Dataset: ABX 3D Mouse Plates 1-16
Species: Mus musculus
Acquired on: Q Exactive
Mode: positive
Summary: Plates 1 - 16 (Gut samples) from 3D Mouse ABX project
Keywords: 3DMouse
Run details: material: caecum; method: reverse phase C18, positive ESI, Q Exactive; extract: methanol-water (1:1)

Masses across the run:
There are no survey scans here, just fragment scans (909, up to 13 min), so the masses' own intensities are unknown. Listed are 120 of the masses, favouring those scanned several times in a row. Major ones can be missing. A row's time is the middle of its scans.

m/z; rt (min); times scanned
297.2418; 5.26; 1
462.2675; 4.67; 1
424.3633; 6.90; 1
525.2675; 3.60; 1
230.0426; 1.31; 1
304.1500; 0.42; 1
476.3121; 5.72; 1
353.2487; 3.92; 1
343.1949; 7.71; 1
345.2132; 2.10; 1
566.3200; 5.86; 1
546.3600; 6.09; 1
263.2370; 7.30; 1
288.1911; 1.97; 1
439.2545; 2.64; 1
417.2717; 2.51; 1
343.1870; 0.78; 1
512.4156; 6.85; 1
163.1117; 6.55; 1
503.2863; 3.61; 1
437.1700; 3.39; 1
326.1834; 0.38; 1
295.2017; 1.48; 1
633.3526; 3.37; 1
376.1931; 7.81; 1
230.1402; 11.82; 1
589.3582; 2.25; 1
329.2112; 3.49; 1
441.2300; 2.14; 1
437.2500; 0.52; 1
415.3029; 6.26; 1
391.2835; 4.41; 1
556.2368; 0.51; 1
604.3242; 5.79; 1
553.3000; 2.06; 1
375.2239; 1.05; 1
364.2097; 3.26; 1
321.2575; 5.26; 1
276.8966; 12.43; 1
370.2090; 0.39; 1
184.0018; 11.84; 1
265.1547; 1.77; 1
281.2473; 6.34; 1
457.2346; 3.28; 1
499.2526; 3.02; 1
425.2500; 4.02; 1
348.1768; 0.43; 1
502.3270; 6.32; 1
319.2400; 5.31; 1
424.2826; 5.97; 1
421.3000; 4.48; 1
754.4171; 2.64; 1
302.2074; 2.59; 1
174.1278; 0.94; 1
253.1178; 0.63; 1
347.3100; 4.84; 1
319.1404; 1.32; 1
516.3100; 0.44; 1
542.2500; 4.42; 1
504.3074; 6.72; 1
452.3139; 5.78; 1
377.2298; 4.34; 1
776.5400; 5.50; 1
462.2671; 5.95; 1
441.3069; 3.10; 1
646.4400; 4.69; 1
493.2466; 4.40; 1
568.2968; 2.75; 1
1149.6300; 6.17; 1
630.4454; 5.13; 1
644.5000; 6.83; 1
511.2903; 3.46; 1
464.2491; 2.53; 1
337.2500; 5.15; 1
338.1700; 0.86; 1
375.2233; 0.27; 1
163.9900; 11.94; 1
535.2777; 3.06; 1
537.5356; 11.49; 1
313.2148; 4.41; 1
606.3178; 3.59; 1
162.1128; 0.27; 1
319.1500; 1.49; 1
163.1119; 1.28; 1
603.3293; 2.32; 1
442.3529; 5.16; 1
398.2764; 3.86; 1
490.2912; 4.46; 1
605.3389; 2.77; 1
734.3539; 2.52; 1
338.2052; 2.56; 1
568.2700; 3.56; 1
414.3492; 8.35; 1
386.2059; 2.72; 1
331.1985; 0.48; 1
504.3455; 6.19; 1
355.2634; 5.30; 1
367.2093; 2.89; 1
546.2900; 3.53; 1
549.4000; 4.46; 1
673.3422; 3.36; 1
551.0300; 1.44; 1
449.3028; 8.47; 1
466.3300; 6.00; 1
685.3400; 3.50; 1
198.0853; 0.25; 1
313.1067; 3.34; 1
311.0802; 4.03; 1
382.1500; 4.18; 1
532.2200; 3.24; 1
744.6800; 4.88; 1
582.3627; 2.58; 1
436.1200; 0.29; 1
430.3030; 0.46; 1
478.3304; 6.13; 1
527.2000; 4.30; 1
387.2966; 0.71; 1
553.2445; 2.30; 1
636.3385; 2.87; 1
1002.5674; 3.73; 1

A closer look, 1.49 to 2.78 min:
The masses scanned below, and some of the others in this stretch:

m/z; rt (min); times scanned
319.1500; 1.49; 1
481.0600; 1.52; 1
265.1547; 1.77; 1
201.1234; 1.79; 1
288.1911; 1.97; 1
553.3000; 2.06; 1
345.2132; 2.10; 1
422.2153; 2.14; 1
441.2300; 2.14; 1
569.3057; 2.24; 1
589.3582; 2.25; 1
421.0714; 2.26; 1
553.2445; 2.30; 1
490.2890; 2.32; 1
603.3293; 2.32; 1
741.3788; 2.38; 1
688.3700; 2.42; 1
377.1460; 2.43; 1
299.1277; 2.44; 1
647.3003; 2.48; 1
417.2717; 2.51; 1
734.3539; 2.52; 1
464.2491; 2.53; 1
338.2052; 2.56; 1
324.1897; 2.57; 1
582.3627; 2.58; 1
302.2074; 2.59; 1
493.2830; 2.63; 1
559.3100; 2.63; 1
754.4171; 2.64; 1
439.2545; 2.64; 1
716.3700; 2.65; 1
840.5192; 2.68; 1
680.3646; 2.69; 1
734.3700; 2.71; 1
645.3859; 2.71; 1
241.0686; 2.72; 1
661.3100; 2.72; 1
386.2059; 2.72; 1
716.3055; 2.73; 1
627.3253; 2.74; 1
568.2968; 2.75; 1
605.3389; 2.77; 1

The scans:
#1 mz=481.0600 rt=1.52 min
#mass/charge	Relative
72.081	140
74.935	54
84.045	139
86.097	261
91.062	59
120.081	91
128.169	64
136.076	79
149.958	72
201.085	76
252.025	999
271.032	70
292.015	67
Fragments with one fitting formula: 120.081 C8H10N+, 86.097 C5H12N+, 84.045 C4H6NO+, 72.081 C4H10N+. Formula: undetermined. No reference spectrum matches.

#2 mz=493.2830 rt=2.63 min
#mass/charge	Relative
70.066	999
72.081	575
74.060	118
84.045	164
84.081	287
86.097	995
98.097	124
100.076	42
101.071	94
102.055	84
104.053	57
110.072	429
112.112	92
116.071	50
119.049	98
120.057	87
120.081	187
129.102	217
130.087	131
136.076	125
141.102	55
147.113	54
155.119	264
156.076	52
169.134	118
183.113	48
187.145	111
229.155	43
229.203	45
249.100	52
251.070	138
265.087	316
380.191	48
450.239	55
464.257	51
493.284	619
Ion formula probably C28H37N4O4+.
Annotated peaks: 70.066 C4H8N+ | 72.081 C4H10N+ | 74.060 C3H8NO+ | 84.045 C4H6NO+ | 84.081 C5H10N+ | 86.097 C5H12N+ | 98.097 C6H12N+ | 100.076 C5H10NO+ | 101.071 C4H9N2O+ | 102.055 C4H8NO2+ | 110.072 C5H8N3+ | 112.112 C7H14N+ | 116.071 C5H10NO2+ | 119.049 C8H7O+ | 120.081 C8H10N+ | 129.102 C6H13N2O+ | 130.087 C6H12NO2+ | 136.076 C8H10NO+ | 141.102 C7H13N2O+ | 147.113 C6H15N2O2+ | 155.119 C8H15N2O+ | 156.076 C6H10N3O2+ | 169.134 C9H17N2O+ | 183.113 C9H15N2O2+ | 187.145 C9H19N2O2+ | 229.155 C11H21N2O3+ | 229.203 C11H25N4O+ | 251.070 C16H11O3+ | 265.087 C17H13O3+ | 450.239 C26H32N3O4+ loss of C2H5N | 493.284 precursor
Chance of each structure for C28H36N4O4 [M+H]+: O=C1C2c3cc(ccc3OC2c2ccc(O)cc2)C2CC(O)=NCCCN1CCCCNCCCN2: 0.21 | not listed: 0.79

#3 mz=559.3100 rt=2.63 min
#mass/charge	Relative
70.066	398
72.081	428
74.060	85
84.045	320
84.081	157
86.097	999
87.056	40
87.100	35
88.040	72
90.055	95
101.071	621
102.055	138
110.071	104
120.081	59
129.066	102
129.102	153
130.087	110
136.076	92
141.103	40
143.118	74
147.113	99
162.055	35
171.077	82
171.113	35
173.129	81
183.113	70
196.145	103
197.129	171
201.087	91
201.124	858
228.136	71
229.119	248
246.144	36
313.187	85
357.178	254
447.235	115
Ion C24H43N6O9+, likely [M+H]+ of C24H42N6O9; structure open.
Annotated peaks: 70.066 C4H8N+ | 72.081 C4H10N+ | 74.060 C3H8NO+ | 84.045 C4H6NO+ | 84.081 C5H10N+ | 86.097 C5H12N+ | 88.040 C3H6NO2+ | 90.055 C3H8NO2+ | 101.071 C4H9N2O+ | 102.055 C4H8NO2+ | 110.071 C5H8N3+ | 120.081 C8H10N+ | 129.066 C5H9N2O2+ | 129.102 C6H13N2O+ | 130.087 C6H12NO2+ | 136.076 C8H10NO+ | 141.103 C7H13N2O+ | 143.118 C7H15N2O+ | 147.113 C6H15N2O2+ | 171.077 C7H11N2O3+ | 173.129 C8H17N2O2+ | 183.113 C9H15N2O2+ | 196.145 C10H18N3O+ | 197.129 C10H17N2O2+ | 201.087 C8H13N2O4+ | 201.124 C9H17N2O3+ | 229.119 C10H17N2O4+ | 357.178 C15H25N4O6+
Chance of each structure for C24H42N6O9 [M+H]+: CC(C)CC(NC(=O)C(N)CC(=O)O)C(=O)NC(CCC(N)=O)C(=O)NC(CC(C)C)C(=O)NC(C)C(=O)O (in silico): 0.10 | not listed: 0.90

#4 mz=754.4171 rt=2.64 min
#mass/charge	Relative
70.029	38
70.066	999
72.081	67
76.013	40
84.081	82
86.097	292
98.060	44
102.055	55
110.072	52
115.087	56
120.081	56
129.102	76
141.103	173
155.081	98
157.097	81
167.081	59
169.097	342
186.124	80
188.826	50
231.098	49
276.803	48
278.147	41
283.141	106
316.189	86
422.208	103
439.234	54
Fragments with one fitting formula: 157.097 C7H13N2O2+, 141.103 C7H13N2O+, 129.102 C6H13N2O+, 120.081 C8H10N+, 115.087 C5H11N2O+, 110.072 C5H8N3+, 102.055 C4H8NO2+, 86.097 C5H12N+, 84.081 C5H10N+, 72.081 C4H10N+, 70.066 C4H8N+. Formula: undetermined. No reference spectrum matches.

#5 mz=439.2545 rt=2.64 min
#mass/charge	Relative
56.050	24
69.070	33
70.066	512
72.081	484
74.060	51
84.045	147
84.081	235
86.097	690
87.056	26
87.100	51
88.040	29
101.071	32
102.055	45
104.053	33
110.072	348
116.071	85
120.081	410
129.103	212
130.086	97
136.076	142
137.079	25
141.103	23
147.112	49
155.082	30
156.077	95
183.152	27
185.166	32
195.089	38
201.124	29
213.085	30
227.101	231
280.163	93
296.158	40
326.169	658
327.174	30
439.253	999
Ion formula probably C19H36N4NaO6+. Another ion of the same compound would help confirm this.
Annotated peaks: 69.070 C5H9+ | 70.066 C4H8N+ | 72.081 C4H10N+ | 74.060 C3H8NO+ | 84.045 C4H6NO+ | 84.081 C5H10N+ | 86.097 C5H12N+ | 88.040 C3H6NO2+ | 101.071 C4H9N2O+ | 102.055 C4H8NO2+ | 110.072 C5H8N3+ | 116.071 C5H10NO2+ | 120.081 C8H10N+ | 129.103 C6H13N2O+ | 130.086 C6H12NO2+ | 136.076 C8H10NO+ | 147.112 C6H15N2O2+ | 155.082 C7H11N2O2+ | 156.077 C6H10N3O2+ | 185.166 C10H21N2O+ | 201.124 C9H17N2O3+ | 213.085 C7H14N2NaO4+ | 227.101 C8H16N2NaO4+ | 280.163 C12H23N3NaO3+ loss of C7H13NO3 | 296.158 C12H23N3NaO4+ loss of C7H13NO2 | 326.169 C13H25N3NaO5+ loss of C6H11NO | 439.253 precursor

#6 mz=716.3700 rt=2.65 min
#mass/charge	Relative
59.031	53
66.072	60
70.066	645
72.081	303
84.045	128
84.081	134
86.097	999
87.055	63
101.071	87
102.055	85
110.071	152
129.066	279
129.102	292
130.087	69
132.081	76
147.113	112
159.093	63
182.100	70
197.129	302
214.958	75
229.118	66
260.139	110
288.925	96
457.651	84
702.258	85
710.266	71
Fragments with one fitting formula: 147.113 C6H15N2O2+, 132.081 C9H10N+, 130.087 C6H12NO2+, 129.102 C6H13N2O+, 129.066 C5H9N2O2+, 110.071 C5H8N3+, 102.055 C4H8NO2+, 101.071 C4H9N2O+, 87.055 C3H7N2O+, 86.097 C5H12N+, 84.081 C5H10N+, 84.045 C4H6NO+, 72.081 C4H10N+, 70.066 C4H8N+. Formula: undetermined. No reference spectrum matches.

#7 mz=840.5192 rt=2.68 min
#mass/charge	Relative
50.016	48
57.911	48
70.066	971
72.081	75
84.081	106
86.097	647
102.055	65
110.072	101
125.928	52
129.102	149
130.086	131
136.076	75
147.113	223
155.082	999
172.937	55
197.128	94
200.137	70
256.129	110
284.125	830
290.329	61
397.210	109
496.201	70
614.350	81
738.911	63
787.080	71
Ion C39H70N9O11+, likely [M+H]+ of C39H69N9O11; structure open.
Annotated peaks: 70.066 C4H8N+ | 72.081 C4H10N+ | 84.081 C5H10N+ | 86.097 C5H12N+ | 102.055 C4H8NO2+ | 110.072 C5H8N3+ | 129.102 C6H13N2O+ | 130.086 C6H12NO2+ | 136.076 C8H10NO+ | 147.113 C6H15N2O2+ | 155.082 C7H11N2O2+ | 197.128 C10H17N2O2+ | 256.129 C11H18N3O4+ | 496.201 C16H30N7O11+

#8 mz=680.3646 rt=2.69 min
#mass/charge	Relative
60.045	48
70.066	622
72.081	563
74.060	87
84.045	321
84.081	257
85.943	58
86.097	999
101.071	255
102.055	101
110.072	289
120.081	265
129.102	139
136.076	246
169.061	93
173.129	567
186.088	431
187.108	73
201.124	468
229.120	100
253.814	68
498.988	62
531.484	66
Ion formula probably C31H50N7O10+.
Annotated peaks: 60.045 C2H6NO+ | 70.066 C4H8N+ | 72.081 C4H10N+ | 74.060 C3H8NO+ | 84.045 C4H6NO+ | 84.081 C5H10N+ | 86.097 C5H12N+ | 101.071 C4H9N2O+ | 102.055 C4H8NO2+ | 110.072 C5H8N3+ | 120.081 C8H10N+ | 129.102 C6H13N2O+ | 136.076 C8H10NO+ | 169.061 C7H9N2O3+ | 173.129 C8H17N2O2+ | 186.088 C7H12N3O3+ | 187.108 C8H15N2O3+ | 201.124 C9H17N2O3+ | 229.120 C11H13N6+

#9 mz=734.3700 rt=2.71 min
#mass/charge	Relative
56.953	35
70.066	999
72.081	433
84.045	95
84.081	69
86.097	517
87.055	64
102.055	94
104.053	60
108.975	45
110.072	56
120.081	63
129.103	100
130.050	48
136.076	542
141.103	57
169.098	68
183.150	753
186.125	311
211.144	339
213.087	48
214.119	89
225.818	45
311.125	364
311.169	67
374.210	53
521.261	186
Ion C34H52N7O11+, likely [M+H]+ of C34H51N7O11; structure open.
Annotated peaks: 70.066 C4H8N+ | 72.081 C4H10N+ | 84.045 C4H6NO+ | 84.081 C5H10N+ | 86.097 C5H12N+ | 87.055 C3H7N2O+ | 102.055 C4H8NO2+ | 110.072 C5H8N3+ | 120.081 C8H10N+ | 129.103 C6H13N2O+ | 130.050 C5H8NO3+ | 136.076 C8H10NO+ | 141.103 C7H13N2O+ | 169.098 C8H13N2O2+ | 183.150 C10H19N2O+ | 186.125 C8H16N3O2+ | 211.144 C11H19N2O2+ | 213.087 C9H13N2O4+ | 214.119 C9H16N3O3+ | 311.169 C9H23N6O6+ | 521.261 C25H37N4O8+

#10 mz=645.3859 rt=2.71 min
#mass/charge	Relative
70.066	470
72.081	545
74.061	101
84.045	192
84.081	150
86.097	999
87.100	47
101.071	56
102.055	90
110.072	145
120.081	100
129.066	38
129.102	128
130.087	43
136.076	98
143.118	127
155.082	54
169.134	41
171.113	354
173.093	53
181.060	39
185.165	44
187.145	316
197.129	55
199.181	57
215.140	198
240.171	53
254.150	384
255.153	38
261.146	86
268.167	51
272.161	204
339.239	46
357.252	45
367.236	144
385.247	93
Fragments with one fitting formula: 171.113 C8H15N2O2+, 155.082 C7H11N2O2+, 143.118 C7H15N2O+, 136.076 C8H10NO+, 129.102 C6H13N2O+, 120.081 C8H10N+, 110.072 C5H8N3+, 102.055 C4H8NO2+, 101.071 C4H9N2O+, 86.097 C5H12N+, 84.081 C5H10N+, 84.045 C4H6NO+, 74.061 C3H8NO+, 72.081 C4H10N+, 70.066 C4H8N+. Candidate ion formulas, none certain: C34H53N4O8+ 0.09. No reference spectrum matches.

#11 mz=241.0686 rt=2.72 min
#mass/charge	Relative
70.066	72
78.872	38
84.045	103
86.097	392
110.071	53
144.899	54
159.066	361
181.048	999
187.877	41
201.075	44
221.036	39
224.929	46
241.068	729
Losses from the precursor: C2H4O2 to 181.048. Fragments with one fitting formula: 159.066 C7H11O4+, 110.071 C5H8N3+, 84.045 C4H6NO+, 70.066 C4H8N+. Formula: undetermined. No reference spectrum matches.

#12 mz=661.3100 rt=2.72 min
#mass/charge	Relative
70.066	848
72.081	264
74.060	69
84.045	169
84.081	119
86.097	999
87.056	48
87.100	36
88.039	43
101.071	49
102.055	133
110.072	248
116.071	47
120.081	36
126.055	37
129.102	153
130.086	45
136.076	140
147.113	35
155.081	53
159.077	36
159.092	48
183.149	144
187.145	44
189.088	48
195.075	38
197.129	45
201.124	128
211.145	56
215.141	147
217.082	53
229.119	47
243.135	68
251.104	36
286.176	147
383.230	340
Fragments with one fitting formula: 136.076 C8H10NO+, 129.102 C6H13N2O+, 110.072 C5H8N3+, 102.055 C4H8NO2+, 86.097 C5H12N+, 84.081 C5H10N+, 84.045 C4H6NO+, 74.060 C3H8NO+, 72.081 C4H10N+, 70.066 C4H8N+. Formula: undetermined. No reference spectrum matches.

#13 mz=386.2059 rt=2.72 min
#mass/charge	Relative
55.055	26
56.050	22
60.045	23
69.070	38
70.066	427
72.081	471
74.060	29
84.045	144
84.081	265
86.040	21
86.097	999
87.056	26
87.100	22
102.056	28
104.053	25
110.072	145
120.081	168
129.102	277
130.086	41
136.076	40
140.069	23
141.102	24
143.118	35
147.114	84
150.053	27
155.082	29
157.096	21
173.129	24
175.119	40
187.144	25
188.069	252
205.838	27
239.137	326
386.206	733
Ion C19H29N3NaO4+, likely [M+Na]+ of C19H29N3O4; structure open.
Annotated peaks: 70.066 C4H8N+ | 72.081 C4H10N+ | 84.045 C4H6NO+ | 84.081 C5H10N+ | 86.097 C5H12N+ | 110.072 C5H8N3+ | 120.081 C8H10N+ | 129.102 C6H13N2O+ | 130.086 C6H12NO2+ | 147.114 C6H15N2O2+ | 188.069 C9H11NNaO2+ loss of C10H18N2O2 | 239.137 C10H20N2NaO3+ loss of C9H9NO | 386.206 precursor
Chance of each structure for C19H29N3O4 [M+Na]+: Val-Val-Phe, CC(C)C(N)C(=O)NC(C(=O)NC(Cc1ccccc1)C(=O)O)C(C)C: 0.48 | not listed: 0.52

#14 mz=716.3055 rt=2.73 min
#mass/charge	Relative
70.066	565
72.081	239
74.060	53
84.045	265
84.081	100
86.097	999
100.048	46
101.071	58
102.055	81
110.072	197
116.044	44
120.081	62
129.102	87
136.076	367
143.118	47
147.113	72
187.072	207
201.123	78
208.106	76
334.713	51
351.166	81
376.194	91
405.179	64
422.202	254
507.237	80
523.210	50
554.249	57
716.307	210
Ion C31H47N7NaO9S+, likely [M+Na]+ of C31H47N7O9S; structure open. Another ion of the same compound would help confirm this.
Annotated peaks: 70.066 C4H8N+ | 72.081 C4H10N+ | 74.060 C3H8NO+ | 84.045 C4H6NO+ | 84.081 C5H10N+ | 86.097 C5H12N+ | 101.071 C4H9N2O+ | 102.055 C4H8NO2+ | 110.072 C5H8N3+ | 120.081 C8H10N+ | 129.102 C6H13N2O+ | 136.076 C8H10NO+ | 143.118 C7H15N2O+ | 147.113 C6H15N2O2+ | 187.072 C7H11N2O4+ | 208.106 C8H15N3NaO2+ | 716.307 precursor

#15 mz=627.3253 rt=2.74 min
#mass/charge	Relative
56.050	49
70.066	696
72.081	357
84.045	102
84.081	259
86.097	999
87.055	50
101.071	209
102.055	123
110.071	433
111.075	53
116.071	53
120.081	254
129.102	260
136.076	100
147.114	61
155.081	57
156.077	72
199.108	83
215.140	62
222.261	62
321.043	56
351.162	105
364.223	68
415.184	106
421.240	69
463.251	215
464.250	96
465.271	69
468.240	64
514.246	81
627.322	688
Fragments with one fitting formula: 156.077 C6H10N3O2+, 136.076 C8H10NO+, 129.102 C6H13N2O+, 120.081 C8H10N+, 116.071 C5H10NO2+, 110.071 C5H8N3+, 102.055 C4H8NO2+, 101.071 C4H9N2O+, 87.055 C3H7N2O+, 86.097 C5H12N+, 84.081 C5H10N+, 84.045 C4H6NO+, 72.081 C4H10N+, 70.066 C4H8N+. Formula: undetermined. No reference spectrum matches.

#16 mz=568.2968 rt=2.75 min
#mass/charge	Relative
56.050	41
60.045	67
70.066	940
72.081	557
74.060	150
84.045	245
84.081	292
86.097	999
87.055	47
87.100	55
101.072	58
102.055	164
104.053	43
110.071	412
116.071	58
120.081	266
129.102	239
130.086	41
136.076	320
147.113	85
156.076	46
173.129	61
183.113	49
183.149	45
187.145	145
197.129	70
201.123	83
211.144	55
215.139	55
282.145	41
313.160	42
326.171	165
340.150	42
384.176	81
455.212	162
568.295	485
Ion formula probably C26H42N5O9+. Another ion of the same compound would help confirm this.
Annotated peaks: 56.050 C3H6N+ | 60.045 C2H6NO+ | 70.066 C4H8N+ | 72.081 C4H10N+ | 74.060 C3H8NO+ | 84.045 C4H6NO+ | 84.081 C5H10N+ | 86.097 C5H12N+ | 87.055 C3H7N2O+ | 101.072 C4H9N2O+ | 102.055 C4H8NO2+ | 110.071 C5H8N3+ | 116.071 C5H10NO2+ | 120.081 C8H10N+ | 129.102 C6H13N2O+ | 130.086 C6H12NO2+ | 136.076 C8H10NO+ | 147.113 C6H15N2O2+ | 156.076 C6H10N3O2+ | 173.129 C8H17N2O2+ | 183.113 C9H15N2O2+ | 183.149 C10H19N2O+ | 187.145 C9H19N2O2+ | 197.129 C10H17N2O2+ | 201.123 C9H17N2O3+ | 211.144 C11H19N2O2+ | 215.139 C10H19N2O3+ | 282.145 C13H20N3O4+ | 326.171 C15H24N3O5+ | 340.150 C15H22N3O6+ | 384.176 C17H26N3O7+ loss of C9H16N2O2 | 568.295 precursor

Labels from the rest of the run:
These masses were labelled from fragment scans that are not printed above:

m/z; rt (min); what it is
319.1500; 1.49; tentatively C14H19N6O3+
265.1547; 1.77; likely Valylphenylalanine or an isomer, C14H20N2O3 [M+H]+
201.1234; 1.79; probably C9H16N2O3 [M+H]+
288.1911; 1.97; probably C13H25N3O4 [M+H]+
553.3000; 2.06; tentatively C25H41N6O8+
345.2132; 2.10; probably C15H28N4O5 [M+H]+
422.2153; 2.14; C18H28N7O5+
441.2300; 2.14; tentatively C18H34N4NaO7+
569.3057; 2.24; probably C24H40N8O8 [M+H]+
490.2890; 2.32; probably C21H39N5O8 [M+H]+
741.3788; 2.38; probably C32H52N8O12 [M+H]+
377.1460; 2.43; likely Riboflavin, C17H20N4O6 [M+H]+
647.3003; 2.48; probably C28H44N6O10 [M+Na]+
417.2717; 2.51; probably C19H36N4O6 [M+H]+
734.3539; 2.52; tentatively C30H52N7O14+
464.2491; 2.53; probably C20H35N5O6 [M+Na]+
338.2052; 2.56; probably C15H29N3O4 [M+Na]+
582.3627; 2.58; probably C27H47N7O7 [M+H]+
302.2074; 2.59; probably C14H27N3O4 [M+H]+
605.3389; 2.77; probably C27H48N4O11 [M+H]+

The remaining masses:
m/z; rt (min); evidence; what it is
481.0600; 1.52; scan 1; not assigned
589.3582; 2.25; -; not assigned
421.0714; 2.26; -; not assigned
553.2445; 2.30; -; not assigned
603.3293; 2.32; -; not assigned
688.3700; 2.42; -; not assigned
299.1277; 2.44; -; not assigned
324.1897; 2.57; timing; probably [M+Na]+ of the molecule that gives 302.2074 (C14H27N3O4)
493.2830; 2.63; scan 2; tentatively C28H37N4O4+
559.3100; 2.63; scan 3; probably C24H42N6O9 [M+H]+
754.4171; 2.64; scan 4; not assigned
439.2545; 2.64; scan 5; tentatively C19H36N4NaO6+
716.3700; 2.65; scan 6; not assigned
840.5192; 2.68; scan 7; probably C39H69N9O11 [M+H]+
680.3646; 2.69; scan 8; tentatively C31H50N7O10+
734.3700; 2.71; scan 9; probably C34H51N7O11 [M+H]+
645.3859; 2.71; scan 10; not assigned
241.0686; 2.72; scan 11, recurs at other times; not assigned (perhaps background, or a peak's tail)
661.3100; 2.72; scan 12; not assigned
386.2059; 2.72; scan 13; probably C19H29N3O4 [M+Na]+
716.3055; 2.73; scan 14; probably C31H47N7O9S [M+Na]+
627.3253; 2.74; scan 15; not assigned
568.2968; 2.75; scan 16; tentatively C26H42N5O9+

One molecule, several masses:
- At 2.59 min, 2 masses probably come from one molecule, C14H27N3O4: 302.2074 [M+H]+ and 324.1897 [M+Na]+.